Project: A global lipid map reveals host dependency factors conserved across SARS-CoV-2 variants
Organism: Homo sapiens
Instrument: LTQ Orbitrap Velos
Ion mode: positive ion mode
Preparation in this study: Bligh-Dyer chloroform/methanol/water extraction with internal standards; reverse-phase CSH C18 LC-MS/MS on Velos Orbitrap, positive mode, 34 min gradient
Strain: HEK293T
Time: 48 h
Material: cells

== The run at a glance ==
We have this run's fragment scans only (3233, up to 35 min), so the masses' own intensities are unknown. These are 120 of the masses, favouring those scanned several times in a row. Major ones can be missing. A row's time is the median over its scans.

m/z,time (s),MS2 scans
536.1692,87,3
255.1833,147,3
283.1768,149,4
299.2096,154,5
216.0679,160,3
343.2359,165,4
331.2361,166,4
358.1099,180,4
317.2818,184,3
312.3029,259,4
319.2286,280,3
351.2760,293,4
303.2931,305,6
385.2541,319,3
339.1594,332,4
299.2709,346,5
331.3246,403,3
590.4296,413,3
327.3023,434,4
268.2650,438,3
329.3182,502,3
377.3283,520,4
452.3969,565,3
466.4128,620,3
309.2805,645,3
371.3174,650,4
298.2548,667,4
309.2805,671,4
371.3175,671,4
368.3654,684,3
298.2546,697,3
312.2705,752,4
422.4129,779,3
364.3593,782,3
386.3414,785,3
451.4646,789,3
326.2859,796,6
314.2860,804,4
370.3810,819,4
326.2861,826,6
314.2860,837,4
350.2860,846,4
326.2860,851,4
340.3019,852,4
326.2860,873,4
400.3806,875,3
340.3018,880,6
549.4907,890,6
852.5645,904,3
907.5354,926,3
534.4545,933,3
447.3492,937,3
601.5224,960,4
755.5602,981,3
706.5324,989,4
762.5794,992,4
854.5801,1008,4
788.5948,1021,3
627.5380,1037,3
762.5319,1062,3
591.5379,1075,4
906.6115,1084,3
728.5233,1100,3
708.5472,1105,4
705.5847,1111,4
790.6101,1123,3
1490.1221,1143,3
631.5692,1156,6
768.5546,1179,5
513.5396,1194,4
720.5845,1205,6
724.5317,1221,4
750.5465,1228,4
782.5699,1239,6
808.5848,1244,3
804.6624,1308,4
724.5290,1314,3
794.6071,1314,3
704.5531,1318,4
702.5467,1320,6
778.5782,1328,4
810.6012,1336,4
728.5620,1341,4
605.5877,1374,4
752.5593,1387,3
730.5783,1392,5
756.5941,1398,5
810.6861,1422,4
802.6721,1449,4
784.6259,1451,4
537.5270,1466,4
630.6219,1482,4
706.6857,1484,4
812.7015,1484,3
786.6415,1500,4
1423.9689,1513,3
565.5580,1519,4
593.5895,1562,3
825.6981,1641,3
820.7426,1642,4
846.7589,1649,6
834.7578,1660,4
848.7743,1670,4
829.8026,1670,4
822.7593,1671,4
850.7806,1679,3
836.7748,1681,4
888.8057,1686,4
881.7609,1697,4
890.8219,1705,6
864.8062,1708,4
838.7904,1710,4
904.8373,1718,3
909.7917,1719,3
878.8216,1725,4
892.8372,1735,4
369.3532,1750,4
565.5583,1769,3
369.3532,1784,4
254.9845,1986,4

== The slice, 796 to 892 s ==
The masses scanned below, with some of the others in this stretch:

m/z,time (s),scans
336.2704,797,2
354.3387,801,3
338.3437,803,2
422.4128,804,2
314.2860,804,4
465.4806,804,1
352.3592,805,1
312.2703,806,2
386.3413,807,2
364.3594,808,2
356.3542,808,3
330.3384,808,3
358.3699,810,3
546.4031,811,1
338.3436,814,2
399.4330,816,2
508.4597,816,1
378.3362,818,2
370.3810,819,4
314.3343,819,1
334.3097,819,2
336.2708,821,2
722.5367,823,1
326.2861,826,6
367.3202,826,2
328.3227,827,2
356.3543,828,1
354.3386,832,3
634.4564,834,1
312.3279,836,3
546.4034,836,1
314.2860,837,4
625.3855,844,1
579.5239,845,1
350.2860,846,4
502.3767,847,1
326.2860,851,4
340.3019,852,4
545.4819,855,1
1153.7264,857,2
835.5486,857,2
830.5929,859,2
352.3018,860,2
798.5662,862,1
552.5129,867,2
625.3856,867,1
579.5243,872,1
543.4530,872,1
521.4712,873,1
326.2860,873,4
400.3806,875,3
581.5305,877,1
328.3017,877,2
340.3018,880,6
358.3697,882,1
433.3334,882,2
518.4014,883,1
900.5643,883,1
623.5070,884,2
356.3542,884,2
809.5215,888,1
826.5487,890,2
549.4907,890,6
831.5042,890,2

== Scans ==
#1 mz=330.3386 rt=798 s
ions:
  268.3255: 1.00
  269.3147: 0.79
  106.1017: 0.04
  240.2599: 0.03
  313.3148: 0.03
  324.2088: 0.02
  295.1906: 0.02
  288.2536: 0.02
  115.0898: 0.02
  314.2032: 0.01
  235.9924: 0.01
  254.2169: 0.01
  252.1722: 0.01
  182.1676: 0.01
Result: Ion formula probably C20H44NO2+. This scan alone may not settle the call. Much of the strong signal is not assigned to this ion.

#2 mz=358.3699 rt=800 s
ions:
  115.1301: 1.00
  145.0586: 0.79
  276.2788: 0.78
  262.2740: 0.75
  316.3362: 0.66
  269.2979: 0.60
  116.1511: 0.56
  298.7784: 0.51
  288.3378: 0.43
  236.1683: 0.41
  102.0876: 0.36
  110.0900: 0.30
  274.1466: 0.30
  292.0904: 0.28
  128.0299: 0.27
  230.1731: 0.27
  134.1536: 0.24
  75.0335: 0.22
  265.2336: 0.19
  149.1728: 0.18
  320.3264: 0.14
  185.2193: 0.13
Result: Ion formula probably C22H48NO2+. Much of the strong signal is not assigned to this ion.

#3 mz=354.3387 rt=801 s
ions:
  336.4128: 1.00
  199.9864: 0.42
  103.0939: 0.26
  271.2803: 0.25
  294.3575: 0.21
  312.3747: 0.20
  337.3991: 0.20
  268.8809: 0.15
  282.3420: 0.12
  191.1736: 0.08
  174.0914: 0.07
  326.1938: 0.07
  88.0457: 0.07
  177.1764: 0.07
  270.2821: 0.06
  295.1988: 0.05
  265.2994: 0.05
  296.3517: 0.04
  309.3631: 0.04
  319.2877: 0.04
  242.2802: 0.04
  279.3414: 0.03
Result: Ion formula probably C22H44NO2+. Much of the strong signal is not assigned to this ion.

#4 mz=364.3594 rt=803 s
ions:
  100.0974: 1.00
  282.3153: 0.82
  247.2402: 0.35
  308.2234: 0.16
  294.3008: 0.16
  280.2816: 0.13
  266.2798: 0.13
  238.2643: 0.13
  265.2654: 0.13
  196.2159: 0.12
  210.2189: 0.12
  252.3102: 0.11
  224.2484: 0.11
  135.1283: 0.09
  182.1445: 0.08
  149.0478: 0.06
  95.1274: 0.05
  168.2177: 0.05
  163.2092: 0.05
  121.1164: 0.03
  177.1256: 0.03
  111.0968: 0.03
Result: Ion formula probably C24H46NO+. This scan alone may not settle the call. Much of the strong signal is not assigned to this ion.

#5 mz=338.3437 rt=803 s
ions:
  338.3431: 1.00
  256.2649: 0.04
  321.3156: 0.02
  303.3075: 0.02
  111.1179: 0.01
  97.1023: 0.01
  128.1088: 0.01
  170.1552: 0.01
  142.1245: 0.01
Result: Likely formula C22H43NO ([M+H]+, ion C22H44NO+).
Peak formulas, by exact mass:
- 338.3431 C22H44NO+ precursor
- 303.3075 C22H39+ (loss of H2O + NH3)
- 256.2649 C16H34NO+ (loss of C6H10)
- 170.1552 C10H20NO+
- 111.1179 C8H15+
- 97.1023 C7H13+

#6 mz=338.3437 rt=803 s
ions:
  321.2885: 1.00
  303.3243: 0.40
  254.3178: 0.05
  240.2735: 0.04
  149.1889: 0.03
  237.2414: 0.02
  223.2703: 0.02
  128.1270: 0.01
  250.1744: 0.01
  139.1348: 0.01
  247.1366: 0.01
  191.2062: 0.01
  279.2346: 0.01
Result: Ion formula C22H44NO+; adduct and structure open. This scan alone may not settle the call. Much of the strong signal is not assigned to this ion.

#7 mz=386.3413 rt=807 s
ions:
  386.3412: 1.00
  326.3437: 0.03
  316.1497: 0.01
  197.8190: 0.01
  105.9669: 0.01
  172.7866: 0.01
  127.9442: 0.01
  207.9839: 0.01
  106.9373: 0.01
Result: Ion formula probably C24H45NNaO+. This ion alone may not settle the call.

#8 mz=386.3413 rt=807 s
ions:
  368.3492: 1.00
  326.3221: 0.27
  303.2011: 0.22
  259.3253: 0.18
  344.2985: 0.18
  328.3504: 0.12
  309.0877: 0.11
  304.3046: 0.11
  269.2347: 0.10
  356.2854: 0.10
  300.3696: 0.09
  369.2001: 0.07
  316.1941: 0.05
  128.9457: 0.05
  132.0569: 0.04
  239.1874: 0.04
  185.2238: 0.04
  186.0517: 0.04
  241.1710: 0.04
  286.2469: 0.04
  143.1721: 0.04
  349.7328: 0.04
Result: Ion formula probably C24H45NNaO+. This ion alone may not settle the call. Much of the strong signal is not assigned to this ion.

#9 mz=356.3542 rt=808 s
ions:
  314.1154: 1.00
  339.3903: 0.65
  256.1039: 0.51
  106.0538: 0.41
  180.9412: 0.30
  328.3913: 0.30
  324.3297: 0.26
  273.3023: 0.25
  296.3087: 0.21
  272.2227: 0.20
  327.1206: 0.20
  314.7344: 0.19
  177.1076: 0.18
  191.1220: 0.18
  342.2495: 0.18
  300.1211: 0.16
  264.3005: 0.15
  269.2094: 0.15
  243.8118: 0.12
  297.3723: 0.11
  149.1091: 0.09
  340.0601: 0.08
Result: Ion formula probably C22H46NO2+. Much of the strong signal is not assigned to this ion.

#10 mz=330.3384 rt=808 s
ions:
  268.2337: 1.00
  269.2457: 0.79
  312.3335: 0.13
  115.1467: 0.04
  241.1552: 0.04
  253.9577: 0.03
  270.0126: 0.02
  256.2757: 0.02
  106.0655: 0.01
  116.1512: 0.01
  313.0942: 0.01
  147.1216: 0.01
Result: Ion formula probably C20H44NO2+. This scan alone may not settle the call. Much of the strong signal is not assigned to this ion.

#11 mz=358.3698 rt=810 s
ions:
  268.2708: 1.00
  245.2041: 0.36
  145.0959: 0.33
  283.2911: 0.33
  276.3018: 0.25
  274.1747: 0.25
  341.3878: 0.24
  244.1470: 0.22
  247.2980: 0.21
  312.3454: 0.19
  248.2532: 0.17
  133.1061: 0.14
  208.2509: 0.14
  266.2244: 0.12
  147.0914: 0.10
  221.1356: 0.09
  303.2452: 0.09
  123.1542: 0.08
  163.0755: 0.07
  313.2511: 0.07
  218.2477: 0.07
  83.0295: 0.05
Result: Ion formula probably C22H48NO2+. Much of the strong signal is not assigned to this ion.

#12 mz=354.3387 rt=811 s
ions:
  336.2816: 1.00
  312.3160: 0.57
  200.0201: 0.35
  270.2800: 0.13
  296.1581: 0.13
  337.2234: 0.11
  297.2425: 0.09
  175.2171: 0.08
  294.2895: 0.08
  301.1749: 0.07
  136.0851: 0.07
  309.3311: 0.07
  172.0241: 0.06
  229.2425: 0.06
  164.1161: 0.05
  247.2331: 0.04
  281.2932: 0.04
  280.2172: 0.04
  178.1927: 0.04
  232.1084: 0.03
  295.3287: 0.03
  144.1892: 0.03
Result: Ion formula probably C22H44NO2+. Much of the strong signal is not assigned to this ion.

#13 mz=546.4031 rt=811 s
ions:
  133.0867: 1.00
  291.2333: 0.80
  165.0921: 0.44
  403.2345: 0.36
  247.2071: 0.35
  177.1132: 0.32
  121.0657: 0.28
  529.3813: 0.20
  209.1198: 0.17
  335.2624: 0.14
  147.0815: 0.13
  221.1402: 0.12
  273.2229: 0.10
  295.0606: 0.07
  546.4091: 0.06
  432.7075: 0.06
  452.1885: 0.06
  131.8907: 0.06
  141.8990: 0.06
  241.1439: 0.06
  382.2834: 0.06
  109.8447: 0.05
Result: [M+NH4]+ of C29H52O8; a weak lead is CCCCCCCCCc1ccc(OCCOCCOCCOCCOCCOCCOCCO)cc1 or something close to it.
Chance of each structure for C29H52O8 [M+NH4]+:
- CCCCCCCCCc1ccc(OCCOCCOCCOCCOCCOCCOCCO)cc1 (21%)
- CCCCCCC(C)(C)c1ccc(OCCOCCOCCOCCOCCOCCOCCO)cc1 (17%)
- not listed (62%)
Peak formulas, by exact mass:
- 546.4091 C29H56NO8+ precursor
- 403.2345 C20H35O8+
- 382.2834 C18H40NO7+
- 291.2333 C19H31O2+
- 273.2229 C19H29O+
- 247.2071 C17H27O+
- 241.1439 C13H21O4+
- 165.0921 C10H13O2+
- 147.0815 C10H11O+
- 121.0657 C8H9O+

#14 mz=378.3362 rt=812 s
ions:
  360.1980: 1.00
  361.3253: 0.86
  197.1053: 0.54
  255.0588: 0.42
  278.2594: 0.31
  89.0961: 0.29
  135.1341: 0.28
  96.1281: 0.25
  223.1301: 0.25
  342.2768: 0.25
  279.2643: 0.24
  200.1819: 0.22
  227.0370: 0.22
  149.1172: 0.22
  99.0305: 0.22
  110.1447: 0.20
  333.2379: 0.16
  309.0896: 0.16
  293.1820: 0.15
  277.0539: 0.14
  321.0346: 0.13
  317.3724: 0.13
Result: Ion formula probably C22H45NNaO2+. This ion alone may not settle the call. Much of the strong signal is not assigned to this ion.

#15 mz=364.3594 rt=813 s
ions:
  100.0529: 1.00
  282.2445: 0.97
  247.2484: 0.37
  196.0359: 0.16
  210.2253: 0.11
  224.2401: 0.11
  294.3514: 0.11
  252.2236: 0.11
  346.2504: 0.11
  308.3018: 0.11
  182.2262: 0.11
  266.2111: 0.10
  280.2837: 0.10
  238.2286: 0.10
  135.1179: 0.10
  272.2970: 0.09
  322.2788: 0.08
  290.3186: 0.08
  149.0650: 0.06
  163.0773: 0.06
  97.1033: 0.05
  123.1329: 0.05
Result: Ion formula probably C24H46NO+. This scan alone may not settle the call. Much of the strong signal is not assigned to this ion.

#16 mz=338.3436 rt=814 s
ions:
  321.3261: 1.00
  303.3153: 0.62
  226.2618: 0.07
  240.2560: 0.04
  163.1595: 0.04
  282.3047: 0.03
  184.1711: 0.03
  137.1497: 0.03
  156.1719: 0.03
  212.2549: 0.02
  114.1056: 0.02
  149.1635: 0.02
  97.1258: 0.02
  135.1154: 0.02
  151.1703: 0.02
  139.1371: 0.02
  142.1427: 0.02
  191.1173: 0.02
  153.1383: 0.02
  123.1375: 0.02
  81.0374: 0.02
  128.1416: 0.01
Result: Ion formula C22H44NO+; adduct and structure open. This scan alone may not settle the call. Much of the strong signal is not assigned to this ion.

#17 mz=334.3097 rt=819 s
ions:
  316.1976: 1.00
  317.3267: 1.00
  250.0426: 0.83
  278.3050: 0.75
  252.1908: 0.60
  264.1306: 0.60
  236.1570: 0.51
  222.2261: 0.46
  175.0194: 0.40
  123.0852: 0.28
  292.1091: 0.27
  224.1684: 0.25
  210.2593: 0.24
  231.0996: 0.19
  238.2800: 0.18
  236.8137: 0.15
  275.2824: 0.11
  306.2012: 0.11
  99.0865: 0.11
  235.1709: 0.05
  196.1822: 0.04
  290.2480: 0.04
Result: Ion formula probably C20H41NNaO+. This ion alone may not settle the call. Much of the strong signal is not assigned to this ion.

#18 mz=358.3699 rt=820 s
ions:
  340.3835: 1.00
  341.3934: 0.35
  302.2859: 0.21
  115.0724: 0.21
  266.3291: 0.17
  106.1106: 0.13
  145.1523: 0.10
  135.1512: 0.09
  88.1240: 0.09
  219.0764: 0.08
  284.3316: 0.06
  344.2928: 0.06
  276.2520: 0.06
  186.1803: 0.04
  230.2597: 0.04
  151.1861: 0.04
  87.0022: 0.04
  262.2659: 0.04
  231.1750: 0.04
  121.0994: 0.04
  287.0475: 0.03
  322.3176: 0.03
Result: Ion formula probably C22H48NO2+. Much of the strong signal is not assigned to this ion.

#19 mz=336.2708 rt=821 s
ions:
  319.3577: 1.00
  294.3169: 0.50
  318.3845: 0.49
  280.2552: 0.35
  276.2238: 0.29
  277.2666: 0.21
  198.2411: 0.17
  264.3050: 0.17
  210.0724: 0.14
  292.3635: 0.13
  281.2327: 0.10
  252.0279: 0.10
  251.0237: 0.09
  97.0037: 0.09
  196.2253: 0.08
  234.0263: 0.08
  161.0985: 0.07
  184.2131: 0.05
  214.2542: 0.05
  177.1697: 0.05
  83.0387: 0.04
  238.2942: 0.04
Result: Ion formula probably C24H34N+. This scan alone may not settle the call. Much of the strong signal is not assigned to this ion.

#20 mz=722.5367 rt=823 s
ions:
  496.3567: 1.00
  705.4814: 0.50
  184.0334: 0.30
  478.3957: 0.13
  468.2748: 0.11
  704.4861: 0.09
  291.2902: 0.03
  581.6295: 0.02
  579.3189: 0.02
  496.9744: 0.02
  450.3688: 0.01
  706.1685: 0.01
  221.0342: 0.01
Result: Likely the lipid PS O-32:0 (C38H76NO9P, [M+H]+). This scan alone may not settle the call.
Peak formulas, by exact mass:
- 468.2748 C21H43NO8P+

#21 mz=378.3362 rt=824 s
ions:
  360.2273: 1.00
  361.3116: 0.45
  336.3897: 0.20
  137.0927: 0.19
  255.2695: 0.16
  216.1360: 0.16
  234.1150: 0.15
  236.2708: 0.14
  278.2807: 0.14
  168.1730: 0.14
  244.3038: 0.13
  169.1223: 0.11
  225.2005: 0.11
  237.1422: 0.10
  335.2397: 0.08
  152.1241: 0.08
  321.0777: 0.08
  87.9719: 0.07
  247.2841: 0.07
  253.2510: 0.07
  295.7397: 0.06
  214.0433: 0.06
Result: Ion formula probably C22H45NNaO2+. This ion alone may not settle the call. Much of the strong signal is not assigned to this ion.

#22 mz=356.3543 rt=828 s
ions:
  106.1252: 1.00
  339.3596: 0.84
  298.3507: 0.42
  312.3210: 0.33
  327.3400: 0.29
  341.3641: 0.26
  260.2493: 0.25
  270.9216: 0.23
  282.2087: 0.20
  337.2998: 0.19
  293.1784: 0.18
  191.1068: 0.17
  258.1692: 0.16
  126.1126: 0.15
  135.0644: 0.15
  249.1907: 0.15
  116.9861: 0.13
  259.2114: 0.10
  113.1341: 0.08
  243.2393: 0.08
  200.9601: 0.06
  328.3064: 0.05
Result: Ion formula probably C22H46NO2+. Much of the strong signal is not assigned to this ion.

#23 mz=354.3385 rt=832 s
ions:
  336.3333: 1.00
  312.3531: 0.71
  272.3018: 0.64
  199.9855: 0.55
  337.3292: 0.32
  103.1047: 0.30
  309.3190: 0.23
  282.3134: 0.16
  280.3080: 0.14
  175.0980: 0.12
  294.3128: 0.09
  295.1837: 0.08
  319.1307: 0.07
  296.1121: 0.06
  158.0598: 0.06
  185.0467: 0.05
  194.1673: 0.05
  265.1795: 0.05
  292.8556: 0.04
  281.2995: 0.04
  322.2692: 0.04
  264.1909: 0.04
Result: Ion formula probably C22H44NO2+. Much of the strong signal is not assigned to this ion.

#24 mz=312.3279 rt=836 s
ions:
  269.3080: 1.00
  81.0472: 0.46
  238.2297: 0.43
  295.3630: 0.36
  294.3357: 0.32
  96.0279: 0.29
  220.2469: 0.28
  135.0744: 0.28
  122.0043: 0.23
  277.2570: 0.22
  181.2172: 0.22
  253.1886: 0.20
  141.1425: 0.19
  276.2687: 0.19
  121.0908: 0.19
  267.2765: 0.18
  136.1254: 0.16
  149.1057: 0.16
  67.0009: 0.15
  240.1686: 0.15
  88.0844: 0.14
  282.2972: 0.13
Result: Ion formula probably C20H42NO+. Much of the strong signal is not assigned to this ion.

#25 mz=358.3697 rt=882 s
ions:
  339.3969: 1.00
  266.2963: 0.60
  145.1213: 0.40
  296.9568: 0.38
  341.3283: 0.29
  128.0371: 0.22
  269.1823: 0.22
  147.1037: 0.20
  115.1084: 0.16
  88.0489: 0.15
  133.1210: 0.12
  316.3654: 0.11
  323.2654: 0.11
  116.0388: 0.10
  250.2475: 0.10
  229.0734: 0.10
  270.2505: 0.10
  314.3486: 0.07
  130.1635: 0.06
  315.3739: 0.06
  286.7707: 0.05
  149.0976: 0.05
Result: Ion formula probably C22H48NO2+.

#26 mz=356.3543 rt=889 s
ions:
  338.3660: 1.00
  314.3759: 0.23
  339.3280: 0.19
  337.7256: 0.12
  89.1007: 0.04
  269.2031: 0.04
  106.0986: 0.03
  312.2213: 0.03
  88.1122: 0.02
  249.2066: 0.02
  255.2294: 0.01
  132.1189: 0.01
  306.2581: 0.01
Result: Ion formula probably C22H46NO2+. Much of the strong signal is not assigned to this ion.

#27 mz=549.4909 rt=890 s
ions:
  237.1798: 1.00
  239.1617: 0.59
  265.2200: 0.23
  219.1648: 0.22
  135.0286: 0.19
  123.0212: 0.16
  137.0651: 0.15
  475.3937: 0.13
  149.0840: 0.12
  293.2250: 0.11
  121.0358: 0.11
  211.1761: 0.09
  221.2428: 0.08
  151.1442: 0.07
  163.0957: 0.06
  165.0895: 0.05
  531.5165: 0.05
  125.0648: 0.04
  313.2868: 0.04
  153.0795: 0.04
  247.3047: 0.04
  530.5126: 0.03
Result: Ion formula C35H65O4+; adduct and structure open. This scan alone may not settle the call. Much of the strong signal is not assigned to this ion.

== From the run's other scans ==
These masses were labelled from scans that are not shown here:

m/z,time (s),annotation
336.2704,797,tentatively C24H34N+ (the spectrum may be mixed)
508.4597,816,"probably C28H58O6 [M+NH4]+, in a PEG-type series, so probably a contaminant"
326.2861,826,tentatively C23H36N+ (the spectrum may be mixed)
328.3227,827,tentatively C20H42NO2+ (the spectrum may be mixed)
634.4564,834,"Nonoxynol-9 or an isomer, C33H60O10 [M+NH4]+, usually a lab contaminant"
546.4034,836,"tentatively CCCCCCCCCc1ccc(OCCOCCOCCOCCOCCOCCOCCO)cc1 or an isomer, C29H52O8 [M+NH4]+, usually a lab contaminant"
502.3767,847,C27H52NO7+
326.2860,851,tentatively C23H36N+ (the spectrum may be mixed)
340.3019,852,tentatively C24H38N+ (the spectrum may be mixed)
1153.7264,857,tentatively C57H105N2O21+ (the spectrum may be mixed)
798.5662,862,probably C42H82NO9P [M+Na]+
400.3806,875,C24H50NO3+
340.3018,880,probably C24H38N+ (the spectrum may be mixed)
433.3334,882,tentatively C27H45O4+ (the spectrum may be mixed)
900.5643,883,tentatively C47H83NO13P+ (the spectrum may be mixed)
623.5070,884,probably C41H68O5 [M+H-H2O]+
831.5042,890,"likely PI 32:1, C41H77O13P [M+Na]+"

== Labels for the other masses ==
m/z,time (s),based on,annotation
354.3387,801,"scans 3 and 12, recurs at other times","tentatively C22H44NO2+ (the spectrum may be mixed) (perhaps background, or a peak's tail)"
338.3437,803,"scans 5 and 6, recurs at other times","probably C22H43NO [M+H]+ (perhaps background, or a peak's tail)"
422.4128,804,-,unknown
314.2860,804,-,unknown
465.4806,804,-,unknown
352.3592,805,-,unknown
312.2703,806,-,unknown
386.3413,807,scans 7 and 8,tentatively C24H45NNaO+
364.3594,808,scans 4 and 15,tentatively C24H46NO+ (the spectrum may be mixed)
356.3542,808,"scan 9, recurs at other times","tentatively C22H46NO2+ (the spectrum may be mixed) (perhaps background, or a peak's tail)"
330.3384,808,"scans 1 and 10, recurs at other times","tentatively C20H44NO2+ (the spectrum may be mixed) (perhaps background, or a peak's tail)"
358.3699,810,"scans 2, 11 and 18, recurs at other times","tentatively C22H48NO2+ (the spectrum may be mixed) (perhaps background, or a peak's tail)"
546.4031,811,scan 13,"tentatively CCCCCCCCCc1ccc(OCCOCCOCCOCCOCCOCCOCCO)cc1 or an isomer, C29H52O8 [M+NH4]+, usually a lab contaminant"
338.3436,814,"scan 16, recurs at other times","probably C22H44NO+ (the spectrum may be mixed) (perhaps background, or a peak's tail)"
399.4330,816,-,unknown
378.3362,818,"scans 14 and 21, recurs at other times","tentatively C22H45NNaO2+ (the spectrum may be mixed) (perhaps background, or a peak's tail)"
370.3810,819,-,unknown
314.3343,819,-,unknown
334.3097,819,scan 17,tentatively C20H41NNaO+ (the spectrum may be mixed)
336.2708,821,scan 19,tentatively C24H34N+ (the spectrum may be mixed)
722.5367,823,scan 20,"likely PS O-32:0, C38H76NO9P [M+H]+"
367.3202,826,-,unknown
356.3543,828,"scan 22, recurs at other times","tentatively C22H46NO2+ (the spectrum may be mixed) (perhaps background, or a peak's tail)"
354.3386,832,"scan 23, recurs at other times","tentatively C22H44NO2+ (the spectrum may be mixed) (perhaps background, or a peak's tail)"
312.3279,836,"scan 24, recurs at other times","tentatively C20H42NO+ (the spectrum may be mixed) (perhaps background, or a peak's tail)"
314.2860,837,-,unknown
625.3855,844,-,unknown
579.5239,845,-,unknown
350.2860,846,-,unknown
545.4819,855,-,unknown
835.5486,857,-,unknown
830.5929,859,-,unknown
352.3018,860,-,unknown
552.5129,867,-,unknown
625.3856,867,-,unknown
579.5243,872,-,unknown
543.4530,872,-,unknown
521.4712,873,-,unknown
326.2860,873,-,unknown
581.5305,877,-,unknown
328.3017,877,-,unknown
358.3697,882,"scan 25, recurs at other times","tentatively C22H48NO2+ (perhaps background, or a peak's tail)"
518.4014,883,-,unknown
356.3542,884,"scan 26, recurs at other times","tentatively C22H46NO2+ (the spectrum may be mixed) (perhaps background, or a peak's tail)"
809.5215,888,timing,probably [M+H]+ of the molecule that gives 831.5042 (likely PI 32:1)
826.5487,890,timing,probably [M+NH4]+ of the molecule that gives 831.5042 (likely PI 32:1)
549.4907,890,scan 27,probably C35H65O4+ (the spectrum may be mixed)

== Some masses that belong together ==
- At 890 s, 3 masses probably come from one molecule, likely PI 32:1 (C41H77O13P): 831.5042 [M+Na]+, 809.5215 [M+H]+ and 826.5487 [M+NH4]+.